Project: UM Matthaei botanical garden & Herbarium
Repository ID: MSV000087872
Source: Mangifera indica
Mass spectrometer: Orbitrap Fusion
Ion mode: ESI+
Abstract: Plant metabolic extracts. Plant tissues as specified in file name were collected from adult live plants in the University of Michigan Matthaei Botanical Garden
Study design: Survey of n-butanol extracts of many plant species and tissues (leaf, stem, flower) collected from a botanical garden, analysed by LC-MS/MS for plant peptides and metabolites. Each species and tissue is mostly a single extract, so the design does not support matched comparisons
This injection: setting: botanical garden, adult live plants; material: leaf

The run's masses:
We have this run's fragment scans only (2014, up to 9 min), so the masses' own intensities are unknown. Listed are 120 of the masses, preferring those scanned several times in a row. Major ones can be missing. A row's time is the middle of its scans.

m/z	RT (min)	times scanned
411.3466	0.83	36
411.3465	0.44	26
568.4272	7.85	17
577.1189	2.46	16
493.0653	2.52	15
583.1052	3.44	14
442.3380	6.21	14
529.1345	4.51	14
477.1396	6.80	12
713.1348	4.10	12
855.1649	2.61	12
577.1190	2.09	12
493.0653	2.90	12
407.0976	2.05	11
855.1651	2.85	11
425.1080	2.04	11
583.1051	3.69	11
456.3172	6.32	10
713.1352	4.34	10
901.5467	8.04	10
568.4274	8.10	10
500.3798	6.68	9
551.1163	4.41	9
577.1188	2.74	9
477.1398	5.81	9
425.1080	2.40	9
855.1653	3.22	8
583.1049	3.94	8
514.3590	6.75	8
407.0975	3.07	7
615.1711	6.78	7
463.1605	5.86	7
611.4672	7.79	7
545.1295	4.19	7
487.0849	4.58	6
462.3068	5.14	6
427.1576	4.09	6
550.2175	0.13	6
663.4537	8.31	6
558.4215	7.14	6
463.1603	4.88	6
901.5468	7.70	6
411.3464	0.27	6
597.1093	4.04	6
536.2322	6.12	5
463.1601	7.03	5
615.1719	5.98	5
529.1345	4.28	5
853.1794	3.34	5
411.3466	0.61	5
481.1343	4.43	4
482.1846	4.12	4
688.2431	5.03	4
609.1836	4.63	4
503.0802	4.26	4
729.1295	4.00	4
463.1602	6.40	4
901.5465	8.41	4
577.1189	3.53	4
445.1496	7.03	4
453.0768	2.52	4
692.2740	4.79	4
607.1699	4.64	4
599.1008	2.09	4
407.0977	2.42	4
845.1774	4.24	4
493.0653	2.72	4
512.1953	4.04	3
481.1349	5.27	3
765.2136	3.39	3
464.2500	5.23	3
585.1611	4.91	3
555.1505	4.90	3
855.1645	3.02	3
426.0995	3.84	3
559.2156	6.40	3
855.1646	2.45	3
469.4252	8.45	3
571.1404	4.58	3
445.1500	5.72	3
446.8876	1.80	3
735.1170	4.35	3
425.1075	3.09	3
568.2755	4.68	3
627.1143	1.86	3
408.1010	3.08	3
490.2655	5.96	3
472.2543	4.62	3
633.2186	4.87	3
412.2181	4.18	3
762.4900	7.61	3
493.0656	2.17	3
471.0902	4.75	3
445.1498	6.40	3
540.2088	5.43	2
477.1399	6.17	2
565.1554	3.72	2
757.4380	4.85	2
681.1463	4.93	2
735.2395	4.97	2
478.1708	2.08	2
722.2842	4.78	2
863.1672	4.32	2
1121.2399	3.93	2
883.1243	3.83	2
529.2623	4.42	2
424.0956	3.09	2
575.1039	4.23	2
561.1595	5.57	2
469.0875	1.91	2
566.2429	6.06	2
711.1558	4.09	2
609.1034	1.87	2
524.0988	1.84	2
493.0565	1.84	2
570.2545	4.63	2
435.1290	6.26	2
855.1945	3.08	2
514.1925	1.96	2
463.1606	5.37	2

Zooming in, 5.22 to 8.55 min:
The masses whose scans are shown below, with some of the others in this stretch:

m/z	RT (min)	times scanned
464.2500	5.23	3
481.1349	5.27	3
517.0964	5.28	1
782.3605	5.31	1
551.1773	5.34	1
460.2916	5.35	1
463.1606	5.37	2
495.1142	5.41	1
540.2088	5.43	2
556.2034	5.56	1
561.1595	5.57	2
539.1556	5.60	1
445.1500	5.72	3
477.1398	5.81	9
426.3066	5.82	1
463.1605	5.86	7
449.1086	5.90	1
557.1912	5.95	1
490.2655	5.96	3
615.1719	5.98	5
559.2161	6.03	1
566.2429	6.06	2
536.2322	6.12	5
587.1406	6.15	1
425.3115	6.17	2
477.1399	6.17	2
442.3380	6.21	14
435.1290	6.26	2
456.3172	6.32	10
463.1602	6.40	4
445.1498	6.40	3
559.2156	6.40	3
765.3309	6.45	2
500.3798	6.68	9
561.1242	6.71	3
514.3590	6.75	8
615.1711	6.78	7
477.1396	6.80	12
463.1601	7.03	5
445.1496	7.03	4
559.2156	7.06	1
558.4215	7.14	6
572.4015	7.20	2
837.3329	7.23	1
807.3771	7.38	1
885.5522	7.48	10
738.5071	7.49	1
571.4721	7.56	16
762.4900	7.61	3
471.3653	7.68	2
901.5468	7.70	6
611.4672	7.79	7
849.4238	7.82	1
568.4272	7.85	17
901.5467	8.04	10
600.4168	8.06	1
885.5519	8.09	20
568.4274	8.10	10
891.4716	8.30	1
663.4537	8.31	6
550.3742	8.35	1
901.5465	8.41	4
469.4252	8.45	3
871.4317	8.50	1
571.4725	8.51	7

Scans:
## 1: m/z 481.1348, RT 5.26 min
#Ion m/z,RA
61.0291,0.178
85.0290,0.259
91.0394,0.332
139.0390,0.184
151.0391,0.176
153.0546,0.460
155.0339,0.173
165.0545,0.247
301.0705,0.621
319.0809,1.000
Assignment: C22H25O12+; most likely C22H24O12 as [M+H]+. No structure assigned. Estimated probability 0.82. Class: Flavonoids.
Fragment ions: 61.0291 C2H5O2+; 85.0290 C4H5O2+; 91.0394 C3H7O3+; 139.0390 C7H7O3+; 151.0391 C8H7O3+; 153.0546 C8H9O3+; 155.0339 C7H7O4+; 165.0545 C9H9O3+; 301.0705 C16H13O6+; 319.0809 C16H15O7+

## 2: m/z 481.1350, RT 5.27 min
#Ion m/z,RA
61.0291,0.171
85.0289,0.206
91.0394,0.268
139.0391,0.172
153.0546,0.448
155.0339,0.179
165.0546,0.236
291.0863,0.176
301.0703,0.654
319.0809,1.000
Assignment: C22H25O12+; most likely C22H24O12 as [M+H]+. No structure assigned. Estimated probability 0.82. Class: Flavonoids.
Fragment ions: 61.0291 C2H5O2+; 85.0289 C4H5O2+; 91.0394 C3H7O3+; 139.0391 C7H7O3+; 153.0546 C8H9O3+; 155.0339 C7H7O4+; 165.0546 C9H9O3+; 291.0863 C15H15O6+; 301.0703 C16H13O6+; 319.0809 C16H15O7+

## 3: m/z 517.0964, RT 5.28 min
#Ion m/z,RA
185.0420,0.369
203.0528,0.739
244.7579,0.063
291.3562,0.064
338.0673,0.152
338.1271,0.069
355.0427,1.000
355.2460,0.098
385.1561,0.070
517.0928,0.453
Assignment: Ion formula probably C22H22NaO13+. Estimated probability 0.84.
Fragment ions: 185.0420 C6H10NaO5+; 203.0528 C6H12NaO6+; 355.0427 C16H12NaO8+; 517.0928 precursor

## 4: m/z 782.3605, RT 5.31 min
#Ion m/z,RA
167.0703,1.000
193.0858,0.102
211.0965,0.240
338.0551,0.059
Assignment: Ion formula probably C38H56NO16+. Estimated probability 0.67.
Fragment ions: 167.0703 C9H11O3+; 193.0858 C11H13O3+; 211.0965 C11H15O4+; 338.0551 C7H16NO14+

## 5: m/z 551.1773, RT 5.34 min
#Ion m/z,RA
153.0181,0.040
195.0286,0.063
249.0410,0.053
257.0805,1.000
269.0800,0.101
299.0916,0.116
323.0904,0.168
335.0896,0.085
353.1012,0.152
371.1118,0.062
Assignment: C26H31O13+; most likely C26H30O13 as [M+H]+. No structure assigned. Estimated probability 0.98. Class: Flavonoids.
Candidates for C26H30O13 [M+H]+, with the chance of each: O=C1CC(c2ccccc2)Oc2cc(OC3OC(COC4OCC(O)C(O)C4O)C(O)C(O)C3O)cc(O)c21 (in silico) (0.13); O=C1CC(c2ccccc2)Oc2cc(OC3OC(CO)C(O)C(O)C3OC3OCC(O)C(O)C3O)cc(O)c21 (0.06); something else (0.81)
Fragment ions: 153.0181 C7H5O4+; 195.0286 C9H7O5+; 257.0805 C15H13O4+; 269.0800 C16H13O4+; 299.0916 C17H15O5+; 323.0904 C19H15O5+; 353.1012 C20H17O6+; 371.1118 C20H19O7+

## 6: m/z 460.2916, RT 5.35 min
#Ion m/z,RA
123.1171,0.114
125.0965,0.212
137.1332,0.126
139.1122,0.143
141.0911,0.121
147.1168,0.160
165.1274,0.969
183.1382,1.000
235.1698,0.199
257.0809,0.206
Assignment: Ion formula probably C23H42NO8+. Another ion of the same compound would help confirm this. Estimated probability 0.62.
Fragment ions: 123.1171 C9H15+; 125.0965 C8H13O+; 137.1332 C10H17+; 139.1122 C9H15O+; 141.0911 C8H13O2+; 147.1168 C11H15+; 165.1274 C11H17O+; 183.1382 C11H19O2+; 235.1698 C15H23O2+

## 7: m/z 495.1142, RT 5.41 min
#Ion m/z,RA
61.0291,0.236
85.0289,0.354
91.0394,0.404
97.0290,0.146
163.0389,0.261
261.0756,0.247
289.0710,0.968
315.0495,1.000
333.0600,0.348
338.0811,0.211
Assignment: C22H23O13+; most likely C22H22O13 as [M+H]+. No structure assigned. Estimated probability 0.71.
Fragment ions: 61.0291 C2H5O2+; 85.0289 C4H5O2+; 91.0394 C3H7O3+; 97.0290 C5H5O2+; 163.0389 C9H7O3+; 261.0756 C14H13O5+; 289.0710 C15H13O6+; 315.0495 C16H11O7+; 333.0600 C16H13O8+

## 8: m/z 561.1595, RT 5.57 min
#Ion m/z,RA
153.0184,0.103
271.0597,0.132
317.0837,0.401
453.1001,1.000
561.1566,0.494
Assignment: Ion formula probably C25H30NaO13+. This scan alone may not settle the call. Estimated probability 0.80.
Candidates for C25H30O13 [M+Na]+, with the chance of each: O=C(OCc1ccccc1)c1ccc(OC2OC(COC3OCC(O)C(O)C3O)C(O)C(O)C2O)cc1O (0.08); O=C(OCc1ccccc1)c1c(O)cccc1OC1OC(CO)C(O)C(O)C1OC1OCC(O)(CO)C1O (0.03); something else (0.89)
Fragment ions: 153.0184 C7H5O4+; 271.0597 C15H11O5+; 317.0837 C11H18NaO9+; 453.1001 C18H22NaO12+; 561.1566 precursor

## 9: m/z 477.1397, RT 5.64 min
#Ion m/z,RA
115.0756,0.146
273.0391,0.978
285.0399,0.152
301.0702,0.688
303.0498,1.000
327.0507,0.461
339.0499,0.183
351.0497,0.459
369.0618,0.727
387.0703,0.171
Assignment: C23H25O11+; most likely C23H24O11 as [M+H]+. No structure assigned. Estimated probability 0.77. Class: Benzopyrans.
Fragment ions: 115.0756 C6H11O2+; 273.0391 C14H9O6+; 285.0399 C15H9O6+; 301.0702 C16H13O6+; 303.0498 C15H11O7+; 327.0507 C17H11O7+; 387.0703 C19H15O9+

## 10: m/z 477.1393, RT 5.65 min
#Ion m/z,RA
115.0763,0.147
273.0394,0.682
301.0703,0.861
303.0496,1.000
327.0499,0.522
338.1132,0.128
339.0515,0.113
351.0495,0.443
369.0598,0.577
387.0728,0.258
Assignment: C23H25O11+; most likely C23H24O11 as [M+H]+. No structure assigned. Estimated probability 0.75.
Fragment ions: 115.0763 C6H11O2+; 273.0394 C14H9O6+; 301.0703 C16H13O6+; 303.0496 C15H11O7+; 327.0499 C17H11O7+

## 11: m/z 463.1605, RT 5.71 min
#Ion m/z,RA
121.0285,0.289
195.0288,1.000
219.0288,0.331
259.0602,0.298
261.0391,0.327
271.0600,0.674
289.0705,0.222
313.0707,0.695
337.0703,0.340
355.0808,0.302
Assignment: C23H27O10+; most likely C23H26O10 as [M+H]+. No structure assigned. Estimated probability 0.77. Class: Organooxygen compounds.
Fragment ions: 121.0285 C7H5O2+; 195.0288 C9H7O5+; 219.0288 C11H7O5+; 259.0602 C14H11O5+; 261.0391 C13H9O6+; 271.0600 C15H11O5+; 289.0705 C15H13O6+; 313.0707 C17H13O6+

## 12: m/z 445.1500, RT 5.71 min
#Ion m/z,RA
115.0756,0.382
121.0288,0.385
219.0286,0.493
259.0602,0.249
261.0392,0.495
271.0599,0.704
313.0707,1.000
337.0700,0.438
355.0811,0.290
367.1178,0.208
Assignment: C23H25O9+; most likely C23H24O9 as [M+H]+. No structure assigned. Estimated probability 0.73.
Fragment ions: 115.0756 C6H11O2+; 121.0288 C7H5O2+; 219.0286 C11H7O5+; 259.0602 C14H11O5+; 261.0392 C13H9O6+; 271.0599 C15H11O5+; 313.0707 C17H13O6+; 355.0811 C19H15O7+; 367.1178 C21H19O6+

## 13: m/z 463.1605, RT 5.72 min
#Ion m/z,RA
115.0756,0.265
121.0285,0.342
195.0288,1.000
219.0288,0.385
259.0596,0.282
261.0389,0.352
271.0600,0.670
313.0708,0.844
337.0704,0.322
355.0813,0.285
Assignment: C23H27O10+; most likely C23H26O10 as [M+H]+. No structure assigned. Estimated probability 0.77. Class: Organooxygen compounds.
Fragment ions: 115.0756 C6H11O2+; 121.0285 C7H5O2+; 195.0288 C9H7O5+; 219.0288 C11H7O5+; 259.0596 C14H11O5+; 261.0389 C13H9O6+; 271.0600 C15H11O5+; 313.0708 C17H13O6+

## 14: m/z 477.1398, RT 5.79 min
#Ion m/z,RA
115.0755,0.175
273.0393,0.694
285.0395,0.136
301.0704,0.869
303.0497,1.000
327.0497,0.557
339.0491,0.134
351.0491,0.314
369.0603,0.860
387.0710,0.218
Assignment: C23H25O11+; most likely C23H24O11 as [M+H]+. No structure assigned. Estimated probability 0.76. Class: Benzopyrans.
Fragment ions: 115.0755 C6H11O2+; 273.0393 C14H9O6+; 285.0395 C15H9O6+; 301.0704 C16H13O6+; 303.0497 C15H11O7+; 327.0497 C17H11O7+; 387.0710 C19H15O9+

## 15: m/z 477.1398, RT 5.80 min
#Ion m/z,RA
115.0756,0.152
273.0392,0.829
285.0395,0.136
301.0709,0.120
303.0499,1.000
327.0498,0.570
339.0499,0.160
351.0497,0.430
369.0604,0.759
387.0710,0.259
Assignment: C23H25O11+; most likely C23H24O11 as [M+H]+. No structure assigned. Estimated probability 0.78. Class: Benzopyrans.
Fragment ions: 115.0756 C6H11O2+; 273.0392 C14H9O6+; 285.0395 C15H9O6+; 301.0709 C16H13O6+; 303.0499 C15H11O7+; 327.0498 C17H11O7+; 387.0710 C19H15O9+

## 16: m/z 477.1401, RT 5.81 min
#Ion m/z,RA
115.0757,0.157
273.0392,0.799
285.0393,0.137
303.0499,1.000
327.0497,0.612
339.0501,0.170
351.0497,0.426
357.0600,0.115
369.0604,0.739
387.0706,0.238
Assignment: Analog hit: 2-C-beta-Glucofuranosylmangiferin | O=c1c2cc(O)c(O)cc2oc2cc(O)c(C3OC(C(O)CO)C(O)C3O)c(O)c12 | [M+H]+ | delta +54.0470 | +C4H6. Formula C23H24O11, [M+H]+. The formula is firmer than the structure.
Fragment ions: 273.0392 C14H9O6+; 285.0393 C15H9O6+; 303.0499 C15H11O7+; 327.0497 C17H11O7+; 357.0600 C18H13O8+; 387.0706 C19H15O9+

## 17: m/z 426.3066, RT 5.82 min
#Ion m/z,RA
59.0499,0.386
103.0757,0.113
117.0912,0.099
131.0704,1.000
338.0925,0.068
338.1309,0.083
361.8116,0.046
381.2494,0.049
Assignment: Ion formula probably C20H44NO8+. Estimated probability 0.67.
Fragment ions: 59.0499 C3H7O+; 103.0757 C5H11O2+; 117.0912 C6H13O2+; 131.0704 C6H11O3+; 381.2494 C18H37O8+

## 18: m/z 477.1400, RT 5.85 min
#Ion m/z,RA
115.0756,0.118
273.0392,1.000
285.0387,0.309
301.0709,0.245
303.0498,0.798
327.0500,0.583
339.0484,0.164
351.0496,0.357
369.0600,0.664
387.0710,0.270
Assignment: C23H25O11+; most likely C23H24O11 as [M+H]+. No structure assigned. Estimated probability 0.78. Class: Benzopyrans.
Fragment ions: 115.0756 C6H11O2+; 273.0392 C14H9O6+; 285.0387 C15H9O6+; 301.0709 C16H13O6+; 303.0498 C15H11O7+; 327.0500 C17H11O7+; 387.0710 C19H15O9+

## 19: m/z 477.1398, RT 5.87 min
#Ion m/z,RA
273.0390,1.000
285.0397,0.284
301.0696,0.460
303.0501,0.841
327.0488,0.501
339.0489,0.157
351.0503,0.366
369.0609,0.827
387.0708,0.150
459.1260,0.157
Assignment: C23H25O11+; most likely C23H24O11 as [M+H]+. No structure assigned. Estimated probability 0.77. Class: Benzopyrans.
Fragment ions: 273.0390 C14H9O6+; 285.0397 C15H9O6+; 301.0696 C16H13O6+; 303.0501 C15H11O7+; 327.0488 C17H11O7+; 387.0708 C19H15O9+

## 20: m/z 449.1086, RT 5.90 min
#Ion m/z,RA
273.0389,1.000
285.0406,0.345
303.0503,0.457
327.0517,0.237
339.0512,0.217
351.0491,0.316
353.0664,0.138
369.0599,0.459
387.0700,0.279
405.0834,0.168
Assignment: Ion formula probably C21H21O11+. Estimated probability 0.90. Class: Benzopyrans.
Fragment ions: 273.0389 C14H9O6+; 303.0503 C15H11O7+; 339.0512 C18H11O7+; 351.0491 C19H11O7+; 353.0664 C19H13O7+; 369.0599 C19H13O8+; 387.0700 C19H15O9+

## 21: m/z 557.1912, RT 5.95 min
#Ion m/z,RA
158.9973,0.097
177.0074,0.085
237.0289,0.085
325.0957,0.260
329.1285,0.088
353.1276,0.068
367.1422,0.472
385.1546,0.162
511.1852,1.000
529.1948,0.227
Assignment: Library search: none. Candidate ion formulas, none certain: C23H33N4O10S+ 0.17. Mass differences fit CO to 529.1948, CH2O2 to 511.1852.

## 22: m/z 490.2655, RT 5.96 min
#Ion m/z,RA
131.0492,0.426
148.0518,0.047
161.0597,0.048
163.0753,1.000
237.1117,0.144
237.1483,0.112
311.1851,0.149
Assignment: Ion formula probably C23H40NO10+. Estimated probability 0.68.
Fragment ions: 131.0492 C9H7O+; 161.0597 C10H9O2+; 163.0753 C10H11O2+; 237.1117 C13H17O4+; 237.1483 C14H21O3+; 311.1851 C17H27O5+

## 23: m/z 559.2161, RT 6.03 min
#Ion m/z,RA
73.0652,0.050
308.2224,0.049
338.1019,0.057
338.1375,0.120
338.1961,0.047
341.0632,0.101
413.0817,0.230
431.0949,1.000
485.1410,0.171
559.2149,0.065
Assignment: C27H36NaO11+; most likely C27H36O11 as [M+Na]+. No structure assigned. Estimated probability 0.83.
Fragment ions: 73.0652 C4H9O+; 341.0632 C16H14NaO7+; 431.0949 C19H20NaO10+; 485.1410 C23H26NaO10+; 559.2149 precursor

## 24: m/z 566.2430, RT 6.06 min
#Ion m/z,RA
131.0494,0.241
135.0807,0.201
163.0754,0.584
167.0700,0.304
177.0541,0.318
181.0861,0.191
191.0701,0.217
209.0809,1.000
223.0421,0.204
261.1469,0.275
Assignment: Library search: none. No confident formula. Small ions: 135.0807 C9H11O+.

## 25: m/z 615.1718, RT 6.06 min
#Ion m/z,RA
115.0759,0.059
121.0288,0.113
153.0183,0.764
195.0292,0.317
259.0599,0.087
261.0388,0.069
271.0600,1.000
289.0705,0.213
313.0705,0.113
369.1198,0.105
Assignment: C30H31O14+; most likely C30H30O14 as [M+H]+. No structure assigned. Estimated probability 0.92. Class: Organooxygen compounds.
Fragment ions: 115.0759 C6H11O2+; 121.0288 C7H5O2+; 153.0183 C7H5O4+; 195.0292 C9H7O5+; 259.0599 C14H11O5+; 261.0388 C13H9O6+; 271.0600 C15H11O5+; 289.0705 C15H13O6+; 313.0705 C17H13O6+

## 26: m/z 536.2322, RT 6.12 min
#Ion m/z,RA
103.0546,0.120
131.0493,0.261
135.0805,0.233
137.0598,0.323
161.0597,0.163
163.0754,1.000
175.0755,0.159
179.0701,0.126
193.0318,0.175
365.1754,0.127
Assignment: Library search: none. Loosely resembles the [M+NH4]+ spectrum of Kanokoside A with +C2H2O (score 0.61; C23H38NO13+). Candidate ion formulas, none certain: C27H38NO8S+ 0.66. Assuming C27H38NO8S+: peaks explained: 365.1754 C23H25O4+, 193.0318 C10H9O2S+, 179.0701 C10H11O3+, 175.0755 C11H11O2+, 163.0754 C10H11O2+, 161.0597 C10H9O2+, 137.0598 C8H9O2+, 135.0805 C9H11O+, 131.0493 C9H7O+, 103.0546 C8H7+.

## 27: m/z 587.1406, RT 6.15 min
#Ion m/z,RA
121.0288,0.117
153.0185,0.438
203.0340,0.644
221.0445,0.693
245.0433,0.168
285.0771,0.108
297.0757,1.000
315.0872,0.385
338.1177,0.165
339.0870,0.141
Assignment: Ion formula probably C28H27O14+. Estimated probability 0.87.
Fragment ions: 121.0288 C7H5O2+; 153.0185 C7H5O4+; 203.0340 C11H7O4+; 221.0445 C11H9O5+; 297.0757 C17H13O5+; 315.0872 C17H15O6+; 339.0870 C19H15O6+

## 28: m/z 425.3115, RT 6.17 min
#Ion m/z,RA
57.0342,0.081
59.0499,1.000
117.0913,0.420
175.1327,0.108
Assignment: PPG (7), C21H44O8, [M+H]+, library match (level 2). SMILES O(CC(C)O)C(C)COC(C)COC(C)COC(C)COC(C)COC(C)CO. Belongs to Organic oxygen compounds > Organooxygen compounds.
Fragment ions: 57.0342 C3H5O+; 59.0499 C3H7O+; 117.0913 C6H13O2+; 175.1327 C9H19O3+

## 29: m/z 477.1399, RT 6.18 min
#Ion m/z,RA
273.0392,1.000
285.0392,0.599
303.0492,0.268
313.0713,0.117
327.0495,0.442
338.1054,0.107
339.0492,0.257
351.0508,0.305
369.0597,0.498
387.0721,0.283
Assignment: C23H25O11+; most likely C23H24O11 as [M+H]+. No structure assigned. Estimated probability 0.77. Class: Benzopyrans.
Fragment ions: 273.0392 C14H9O6+; 285.0392 C15H9O6+; 303.0492 C15H11O7+; 313.0713 C17H13O6+; 327.0495 C17H11O7+; 387.0721 C19H15O9+

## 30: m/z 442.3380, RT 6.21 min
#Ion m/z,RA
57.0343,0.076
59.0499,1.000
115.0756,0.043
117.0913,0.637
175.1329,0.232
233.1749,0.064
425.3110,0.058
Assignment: Elutes with scan 28, and the two masses fit one molecule, C21H44O8, as [M+H]+ there and [M+NH4]+ here. [M+NH4]+ of C21H44O8, probably PPG (7), CC(O)COC(C)COC(C)COC(C)COC(C)COC(C)COC(C)CO. Estimated probability 0.86. Class: Organooxygen compounds.
Candidates for C21H44O8 [M+NH4]+, with the chance of each: PPG (7), CC(O)COC(C)COC(C)COC(C)COC(C)COC(C)COC(C)CO (0.86); CC(O)COCC(C)OCC(C)OCC(C)OCC(C)OCC(C)OCC(C)O (0.03); something else (0.11)
Fragment ions: 57.0343 C3H5O+; 59.0499 C3H7O+; 115.0756 C6H11O2+; 117.0913 C6H13O2+; 175.1329 C9H19O3+; 233.1749 C12H25O4+; 425.3110 C21H45O8+

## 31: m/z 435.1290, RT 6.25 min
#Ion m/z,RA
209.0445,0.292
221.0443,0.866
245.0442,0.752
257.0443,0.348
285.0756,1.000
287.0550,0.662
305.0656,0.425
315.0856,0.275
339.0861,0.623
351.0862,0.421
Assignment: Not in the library, but it fragments like 1,5-anhydro-1-[2,4,6-trihydroxy-3-(4-hydroxybenzoyl)phenyl]-d-glucitol (O=C(c1ccc(O)cc1)c1c(O)cc(O)c(C2OC(CO)C(O)C(O)C2O)c1O) offset by +26.0157 = +C2H2. Likely C21H22O10, observed as [M+H]+. Reads as C2H2 more (two carbons and a double bond). Treat the relationship as a lead only.
Fragment ions: 209.0445 C10H9O5+; 221.0443 C11H9O5+; 245.0442 C13H9O5+; 257.0443 C14H9O5+; 285.0756 C16H13O5+; 287.0550 C15H11O6+; 305.0656 C15H13O7+; 315.0856 C17H15O6+; 339.0861 C19H15O6+; 351.0862 C20H15O6+

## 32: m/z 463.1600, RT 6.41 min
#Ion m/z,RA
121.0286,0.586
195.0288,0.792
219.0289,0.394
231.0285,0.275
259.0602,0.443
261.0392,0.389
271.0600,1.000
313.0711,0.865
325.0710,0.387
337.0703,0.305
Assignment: Level 3: related to the [M+H]+ ion of 1,5-anhydro-1-[2,4,6-trihydroxy-3-(4-hydroxybenzoyl)phenyl]-d-glucitol, O=C(c1ccc(O)cc1)c1c(O)cc(O)c(C2OC(CO)C(O)C(O)C2O)c1O, with +C4H6 (+54.0470 Da). That gives C23H26O10 ([M+H]+). The scaffold is a hypothesis.
Fragment ions: 121.0286 C7H5O2+; 195.0288 C9H7O5+; 219.0289 C11H7O5+; 231.0285 C12H7O5+; 259.0602 C14H11O5+; 261.0392 C13H9O6+; 271.0600 C15H11O5+; 313.0711 C17H13O6+

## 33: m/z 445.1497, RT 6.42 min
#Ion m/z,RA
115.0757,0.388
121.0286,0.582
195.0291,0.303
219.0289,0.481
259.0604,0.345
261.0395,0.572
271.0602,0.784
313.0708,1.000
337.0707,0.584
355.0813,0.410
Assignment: Elutes with scan 32, and the two masses fit one molecule, C23H26O10, as [M+H]+ there and [M+H-H2O]+ here. That would make the ion C23H25O9+.
Fragment ions: 115.0757 C6H11O2+; 121.0286 C7H5O2+; 195.0291 C9H7O5+; 219.0289 C11H7O5+; 259.0604 C14H11O5+; 261.0395 C13H9O6+; 271.0602 C15H11O5+; 313.0708 C17H13O6+; 355.0813 C19H15O7+

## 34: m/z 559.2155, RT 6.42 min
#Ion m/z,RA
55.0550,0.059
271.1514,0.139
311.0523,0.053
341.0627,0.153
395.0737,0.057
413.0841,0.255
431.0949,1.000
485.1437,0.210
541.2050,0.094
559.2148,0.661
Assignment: C27H36NaO11+; most likely C27H36O11 as [M+Na]+. No structure assigned. Estimated probability 0.86.
Fragment ions: 55.0550 C4H7+; 271.1514 C12H24NaO5+; 311.0523 C15H12NaO6+; 341.0627 C16H14NaO7+; 413.0841 C19H18NaO9+; 431.0949 C19H20NaO10+; 485.1437 C23H26NaO10+; 541.2050 C27H34NaO10+; 559.2148 precursor

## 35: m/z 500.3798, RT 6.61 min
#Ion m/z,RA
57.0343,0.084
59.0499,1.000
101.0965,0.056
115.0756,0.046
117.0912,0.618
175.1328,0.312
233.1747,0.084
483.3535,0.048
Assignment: [M+NH4]+ of C24H50O9, probably PPG (8), CC(O)COC(C)COC(C)COC(C)COC(C)COC(C)COC(C)COC(C)CO. Estimated probability 0.72. Class: Organooxygen compounds.
Candidates for C24H50O9 [M+NH4]+, with the chance of each: PPG (8), CC(O)COC(C)COC(C)COC(C)COC(C)COC(C)COC(C)COC(C)CO (0.72); CC(O)COC(C)COC(C)COC(C)COCC(C)OCC(C)OCC(C)OCC(C)O (0.06); something else (0.22)
Fragment ions: 57.0343 C3H5O+; 59.0499 C3H7O+; 101.0965 C6H13O+; 115.0756 C6H11O2+; 117.0912 C6H13O2+; 175.1328 C9H19O3+; 233.1747 C12H25O4+; 483.3535 C24H51O9+

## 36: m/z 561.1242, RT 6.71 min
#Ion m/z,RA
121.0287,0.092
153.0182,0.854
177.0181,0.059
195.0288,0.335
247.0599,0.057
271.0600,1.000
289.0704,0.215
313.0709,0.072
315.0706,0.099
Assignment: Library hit: O=C(OC1C(c2c(O)cc(O)c(C(=O)c3ccc(O)cc3)c2O)OC(CO)C(O)C1O)c1cc(O)c(O)c(O)c1; C26H24O14; [M+H]+.
Fragment ions: 121.0287 C7H5O2+; 153.0182 C7H5O4+; 177.0181 C9H5O4+; 195.0288 C9H7O5+; 247.0599 C13H11O5+; 271.0600 C15H11O5+; 289.0704 C15H13O6+; 313.0709 C17H13O6+

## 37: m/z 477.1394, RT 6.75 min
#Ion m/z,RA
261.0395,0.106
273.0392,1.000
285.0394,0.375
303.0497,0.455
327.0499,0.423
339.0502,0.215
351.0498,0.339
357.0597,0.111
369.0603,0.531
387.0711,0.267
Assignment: C23H25O11+; most likely C23H24O11 as [M+H]+. No structure assigned. Estimated probability 0.78. Class: Benzopyrans.
Fragment ions: 261.0395 C13H9O6+; 273.0392 C14H9O6+; 285.0394 C15H9O6+; 303.0497 C15H11O7+; 327.0499 C17H11O7+; 357.0597 C18H13O8+; 387.0711 C19H15O9+

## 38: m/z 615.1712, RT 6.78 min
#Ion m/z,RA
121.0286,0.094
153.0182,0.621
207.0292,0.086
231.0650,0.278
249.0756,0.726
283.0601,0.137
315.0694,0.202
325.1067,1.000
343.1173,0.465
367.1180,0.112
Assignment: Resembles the [M+H]+ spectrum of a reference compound (O=C(OC1C(c2c(O)cc(O)c(C(=O)c3ccc(O)cc3)c2O)OC(CO)C(O)C1O)c1cc(O)c(O)c(O)c1, m/z 561.1239); the precursor differs by +C4H6. Formula C30H30O14, [M+H]+. The formula is firmer than the structure.
Fragment ions: 121.0286 C7H5O2+; 153.0182 C7H5O4+; 231.0650 C13H11O4+; 249.0756 C13H13O5+; 325.1067 C19H17O5+; 343.1173 C19H19O6+; 367.1180 C21H19O6+

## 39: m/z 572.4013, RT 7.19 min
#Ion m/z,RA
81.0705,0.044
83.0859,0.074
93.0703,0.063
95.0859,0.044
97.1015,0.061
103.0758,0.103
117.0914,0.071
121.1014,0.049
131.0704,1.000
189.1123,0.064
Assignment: C27H58NO11+; most likely C27H54O11 as [M+NH4]+. No structure assigned. Estimated probability 0.95.
Candidates for C27H54O11 [M+NH4]+, with the chance of each: CC(O)COC(C)COC(C)COC(C)COC(C)COC(C)COC(C)COC(C)COC(C)C(=O)O (in silico) (0.12); CC(O)COC(C)COC(C)COC(C)COC(C)COC(C)COC(C)COC(C)COCCC(=O)O (0.05); CC(O)COC(C)COC(C)COC(C)C(=O)OC(C)COC(C)COC(C)COC(C)COC(C)CO (0.05); something else (0.78)
Fragment ions: 81.0705 C6H9+; 83.0859 C6H11+; 93.0703 C7H9+; 95.0859 C7H11+; 97.1015 C7H13+; 103.0758 C5H11O2+; 117.0914 C6H13O2+; 121.1014 C9H13+; 131.0704 C6H11O3+; 189.1123 C9H17O4+

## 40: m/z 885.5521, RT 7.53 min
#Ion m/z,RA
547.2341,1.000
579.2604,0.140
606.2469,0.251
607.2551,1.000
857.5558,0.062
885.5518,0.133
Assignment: [M+H]+ of C55H72N4O6; a weak lead is Pheophytin-b, C=Cc1c(C)c2cc3nc(c4c5[nH]c(cc6nc(cc1[nH]2)C(C=O)=C6CC)c(C)c5C(=O)C4C(=O)OC)C(CCC(=O)OCC=C(C)CCCC(C)CCCC(C)CCCC(C)C)C3C or something close to it. Estimated probability 0.67. Class: Tetrapyrroles and derivatives.
Fragment ions: 547.2341 C33H31N4O4+; 579.2604 C34H35N4O5+; 606.2469 C35H34N4O6+•; 607.2551 C35H35N4O6+; 857.5558 C54H73N4O5+; 885.5518 precursor

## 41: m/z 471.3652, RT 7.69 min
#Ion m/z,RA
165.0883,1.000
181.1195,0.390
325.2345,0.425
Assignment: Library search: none. Candidate ion formulas, none certain: C25H52NaO6+ 0.13.

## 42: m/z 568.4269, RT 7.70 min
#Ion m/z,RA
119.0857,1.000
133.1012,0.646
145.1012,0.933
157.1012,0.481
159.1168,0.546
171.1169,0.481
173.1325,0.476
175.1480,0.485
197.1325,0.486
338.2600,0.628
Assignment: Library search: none. Candidate ion formulas, none certain: C38H54N3O+ 0.36. Small ions: 173.1325 C13H17+, 171.1169 C13H15+, 159.1168 C12H15+, 157.1012 C12H13+, 145.1012 C11H13+, 133.1012 C10H13+, 119.0857 C9H11+.

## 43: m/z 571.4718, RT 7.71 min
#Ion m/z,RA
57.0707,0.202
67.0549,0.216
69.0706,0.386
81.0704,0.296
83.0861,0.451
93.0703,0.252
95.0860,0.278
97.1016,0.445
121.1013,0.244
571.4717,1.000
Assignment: Ion formula probably C37H63O4+.
Fragment ions: 57.0707 C4H9+; 67.0549 C5H7+; 69.0706 C5H9+; 81.0704 C6H9+; 83.0861 C6H11+; 93.0703 C7H9+; 95.0860 C7H11+; 97.1016 C7H13+; 121.1013 C9H13+; 571.4717 precursor

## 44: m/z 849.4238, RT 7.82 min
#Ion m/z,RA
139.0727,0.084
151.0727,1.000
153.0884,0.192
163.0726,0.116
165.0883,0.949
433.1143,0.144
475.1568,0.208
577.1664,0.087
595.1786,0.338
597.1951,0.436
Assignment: Ion formula probably C42H66NaO16+. Estimated probability 0.80.
Fragment ions: 139.0727 C6H12NaO2+; 151.0727 C7H12NaO2+; 153.0884 C7H14NaO2+; 163.0726 C8H12NaO2+; 165.0883 C8H14NaO2+; 433.1143 C21H21O10+; 475.1568 C22H28NaO10+

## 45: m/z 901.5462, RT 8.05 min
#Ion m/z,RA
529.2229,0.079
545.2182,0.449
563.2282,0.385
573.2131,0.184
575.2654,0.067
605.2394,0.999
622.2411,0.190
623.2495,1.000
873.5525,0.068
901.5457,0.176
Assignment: Ion formula probably C55H73N4O7+. Estimated probability 0.64.
Candidates for C55H72N4O7 [M+H]+, with the chance of each: C=Cc1c(C)c2cc3nc(c4c5[nH]c(cc6nc(cc1[nH]2)C(C=O)=C6CC)c(C)c5C(=O)C4(O)C(=O)OC)C(CCC(=O)OCC=C(C)CCCC(C)CCCC(C)CCCC(C)C)C3C (0.43); something else (0.57)
Fragment ions: 545.2182 C33H29N4O4+; 563.2282 C33H31N4O5+; 573.2131 C34H29N4O5+; 575.2654 C35H35N4O4+; 605.2394 C35H33N4O6+; 622.2411 C35H34N4O7+•; 623.2495 C35H35N4O7+; 873.5525 C54H73N4O6+; 901.5457 precursor

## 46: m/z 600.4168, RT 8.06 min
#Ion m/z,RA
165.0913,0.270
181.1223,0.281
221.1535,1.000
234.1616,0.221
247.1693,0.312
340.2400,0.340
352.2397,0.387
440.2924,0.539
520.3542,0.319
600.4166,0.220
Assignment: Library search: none. Candidate ion formulas, none certain: C36H59NO4P+ 0.13. Small ions: 165.0913 C10H13O2+.

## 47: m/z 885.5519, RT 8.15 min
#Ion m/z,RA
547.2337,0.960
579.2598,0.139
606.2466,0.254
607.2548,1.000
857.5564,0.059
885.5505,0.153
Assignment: [M+H]+ of C55H72N4O6; a weak lead is Pheophytin-b, C=Cc1c(C)c2cc3nc(c4c5[nH]c(cc6nc(cc1[nH]2)C(C=O)=C6CC)c(C)c5C(=O)C4C(=O)OC)C(CCC(=O)OCC=C(C)CCCC(C)CCCC(C)CCCC(C)C)C3C or something close to it. Estimated probability 0.67. Class: Tetrapyrroles and derivatives.
Fragment ions: 547.2337 C33H31N4O4+; 579.2598 C34H35N4O5+; 606.2466 C35H34N4O6+•; 607.2548 C35H35N4O6+; 857.5564 C54H73N4O5+; 885.5505 precursor

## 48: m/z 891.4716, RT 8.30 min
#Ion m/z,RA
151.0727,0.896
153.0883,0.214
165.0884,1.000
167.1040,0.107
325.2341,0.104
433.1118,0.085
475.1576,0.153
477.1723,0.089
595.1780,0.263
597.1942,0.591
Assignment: Ion formula probably C45H72NaO16+. Estimated probability 0.53.
Fragment ions: 151.0727 C7H12NaO2+; 153.0883 C7H14NaO2+; 165.0884 C8H14NaO2+; 167.1040 C8H16NaO2+; 325.2341 C17H34NaO4+; 475.1576 C22H28NaO10+; 477.1723 C22H30NaO10+

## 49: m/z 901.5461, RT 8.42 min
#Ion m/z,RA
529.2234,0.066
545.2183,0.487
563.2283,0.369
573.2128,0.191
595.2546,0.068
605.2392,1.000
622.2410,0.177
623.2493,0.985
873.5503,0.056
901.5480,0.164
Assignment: Ion formula probably C55H73N4O7+. Estimated probability 0.64.
Candidates for C55H72N4O7 [M+H]+, with the chance of each: C=Cc1c(C)c2cc3nc(c4c5[nH]c(cc6nc(cc1[nH]2)C(C=O)=C6CC)c(C)c5C(=O)C4(O)C(=O)OC)C(CCC(=O)OCC=C(C)CCCC(C)CCCC(C)CCCC(C)C)C3C (0.43); something else (0.57)
Fragment ions: 545.2183 C33H29N4O4+; 563.2283 C33H31N4O5+; 573.2128 C34H29N4O5+; 595.2546 C34H35N4O6+; 605.2392 C35H33N4O6+; 622.2410 C35H34N4O7+•; 623.2493 C35H35N4O7+; 873.5503 C54H73N4O6+; 901.5480 precursor

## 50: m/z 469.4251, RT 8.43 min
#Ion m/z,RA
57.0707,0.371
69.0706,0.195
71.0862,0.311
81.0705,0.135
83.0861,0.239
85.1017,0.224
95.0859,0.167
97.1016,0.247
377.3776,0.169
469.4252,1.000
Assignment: Probably MG 26:1, C29H56O4, as [M+H]+. Estimated probability 0.83.
Fragment ions: 57.0707 C4H9+; 69.0706 C5H9+; 71.0862 C5H11+; 81.0705 C6H9+; 83.0861 C6H11+; 85.1017 C6H13+; 95.0859 C7H11+; 97.1016 C7H13+; 377.3776 C26H49O+; 469.4252 precursor

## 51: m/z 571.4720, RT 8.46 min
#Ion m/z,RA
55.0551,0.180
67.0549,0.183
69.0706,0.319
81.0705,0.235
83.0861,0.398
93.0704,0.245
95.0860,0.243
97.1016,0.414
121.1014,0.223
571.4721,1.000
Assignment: Ion formula probably C37H63O4+.
Fragment ions: 55.0551 C4H7+; 67.0549 C5H7+; 69.0706 C5H9+; 81.0705 C6H9+; 83.0861 C6H11+; 93.0704 C7H9+; 95.0860 C7H11+; 97.1016 C7H13+; 121.1014 C9H13+; 571.4721 precursor

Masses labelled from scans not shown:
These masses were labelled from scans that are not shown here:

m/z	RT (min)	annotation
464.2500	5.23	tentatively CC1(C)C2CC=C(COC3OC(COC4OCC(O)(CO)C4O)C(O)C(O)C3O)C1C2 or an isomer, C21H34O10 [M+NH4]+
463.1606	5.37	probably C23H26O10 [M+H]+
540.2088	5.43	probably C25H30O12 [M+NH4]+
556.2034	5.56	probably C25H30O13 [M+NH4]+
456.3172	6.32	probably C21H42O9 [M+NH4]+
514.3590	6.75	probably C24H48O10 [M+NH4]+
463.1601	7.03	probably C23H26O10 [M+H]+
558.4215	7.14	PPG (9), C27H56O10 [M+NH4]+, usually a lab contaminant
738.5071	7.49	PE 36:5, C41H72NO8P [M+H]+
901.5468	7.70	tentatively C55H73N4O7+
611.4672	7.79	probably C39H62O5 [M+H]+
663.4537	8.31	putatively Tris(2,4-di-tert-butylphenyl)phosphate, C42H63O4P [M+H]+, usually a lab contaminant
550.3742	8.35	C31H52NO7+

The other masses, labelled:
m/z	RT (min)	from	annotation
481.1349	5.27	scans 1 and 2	probably C22H24O12 [M+H]+
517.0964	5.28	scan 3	tentatively C22H22NaO13+
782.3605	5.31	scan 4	tentatively C38H56NO16+
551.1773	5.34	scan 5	probably C26H30O13 [M+H]+
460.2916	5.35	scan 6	tentatively C23H42NO8+
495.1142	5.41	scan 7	probably C22H22O13 [M+H]+
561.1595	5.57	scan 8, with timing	probably [M+Na]+ of the molecule that gives 556.2034 (C25H30O13)
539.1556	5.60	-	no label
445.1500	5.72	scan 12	probably C23H24O9 [M+H]+
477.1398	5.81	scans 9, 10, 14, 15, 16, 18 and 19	probably C23H24O11 [M+H]+
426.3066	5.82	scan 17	tentatively C20H44NO8+
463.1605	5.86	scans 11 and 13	probably C23H26O10 [M+H]+
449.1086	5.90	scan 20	tentatively C21H21O11+
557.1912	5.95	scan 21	no label
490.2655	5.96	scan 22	tentatively C23H40NO10+
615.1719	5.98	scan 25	probably C30H30O14 [M+H]+
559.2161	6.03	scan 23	probably C27H36O11 [M+Na]+
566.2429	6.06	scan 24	no label
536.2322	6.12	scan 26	no label
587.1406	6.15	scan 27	tentatively C28H27O14+
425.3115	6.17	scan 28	putatively PPG (7), C21H44O8 [M+H]+, usually a lab contaminant
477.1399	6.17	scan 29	probably C23H24O11 [M+H]+
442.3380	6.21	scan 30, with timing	probably [M+NH4]+ of the molecule that gives 425.3115 (putatively PPG (7)), usually a lab contaminant
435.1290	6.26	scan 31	probably C21H22O10 [M+H]+
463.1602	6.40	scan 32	probably C23H26O10 [M+H]+
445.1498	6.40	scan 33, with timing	probably [M+H-H2O]+ of the molecule that gives 463.1602 (C23H26O10)
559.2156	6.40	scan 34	probably C27H36O11 [M+Na]+
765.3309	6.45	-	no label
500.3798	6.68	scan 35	likely PPG (8), C24H50O9 [M+NH4]+, usually a lab contaminant
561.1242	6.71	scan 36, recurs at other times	putatively O=C(OC1C(c2c(O)cc(O)c(C(=O)c3ccc(O)cc3)c2O)OC(CO)C(O)C1O)c1cc(O)c(O)c(O)c1, C26H24O14 [M+H]+ (perhaps background, or a peak's tail)
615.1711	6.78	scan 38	probably C30H30O14 [M+H]+
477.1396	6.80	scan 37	probably C23H24O11 [M+H]+
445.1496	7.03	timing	probably [M+H-H2O]+ of the molecule that gives 463.1601 (C23H26O10)
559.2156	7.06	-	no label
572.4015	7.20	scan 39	probably C27H54O11 [M+NH4]+
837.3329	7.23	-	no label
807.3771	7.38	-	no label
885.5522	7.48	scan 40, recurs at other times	tentatively Pheophytin-b or an isomer, C55H72N4O6 [M+H]+ (perhaps background, or a peak's tail)
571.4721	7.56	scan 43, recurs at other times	tentatively C37H63O4+ (perhaps background, or a peak's tail)
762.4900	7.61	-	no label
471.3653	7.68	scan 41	no label
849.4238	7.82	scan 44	tentatively C42H66NaO16+
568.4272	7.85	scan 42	no label
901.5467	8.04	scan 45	tentatively C55H73N4O7+
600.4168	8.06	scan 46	no label
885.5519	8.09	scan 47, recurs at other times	tentatively Pheophytin-b or an isomer, C55H72N4O6 [M+H]+ (perhaps background, or a peak's tail)
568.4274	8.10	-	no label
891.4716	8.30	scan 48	tentatively C45H72NaO16+
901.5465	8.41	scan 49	tentatively C55H73N4O7+
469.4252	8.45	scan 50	likely MG 26:1, C29H56O4 [M+H]+
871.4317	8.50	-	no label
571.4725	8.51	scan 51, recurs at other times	tentatively C37H63O4+ (perhaps background, or a peak's tail)

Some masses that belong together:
- At 5.56 min, 2 masses probably come from one molecule, C25H30O13: 556.2034 [M+NH4]+ and 561.1595 [M+Na]+.
- At 6.17 min, 2 masses probably come from one molecule, putatively PPG (7) (C21H44O8), usually a lab contaminant: 425.3115 [M+H]+ and 442.3380 [M+NH4]+.
- At 6.40 min, 2 masses probably come from one molecule, C23H26O10: 463.1602 [M+H]+ and 445.1498 [M+H-H2O]+.
- At 7.03 min, 2 masses probably come from one molecule, C23H26O10: 463.1601 [M+H]+ and 445.1496 [M+H-H2O]+.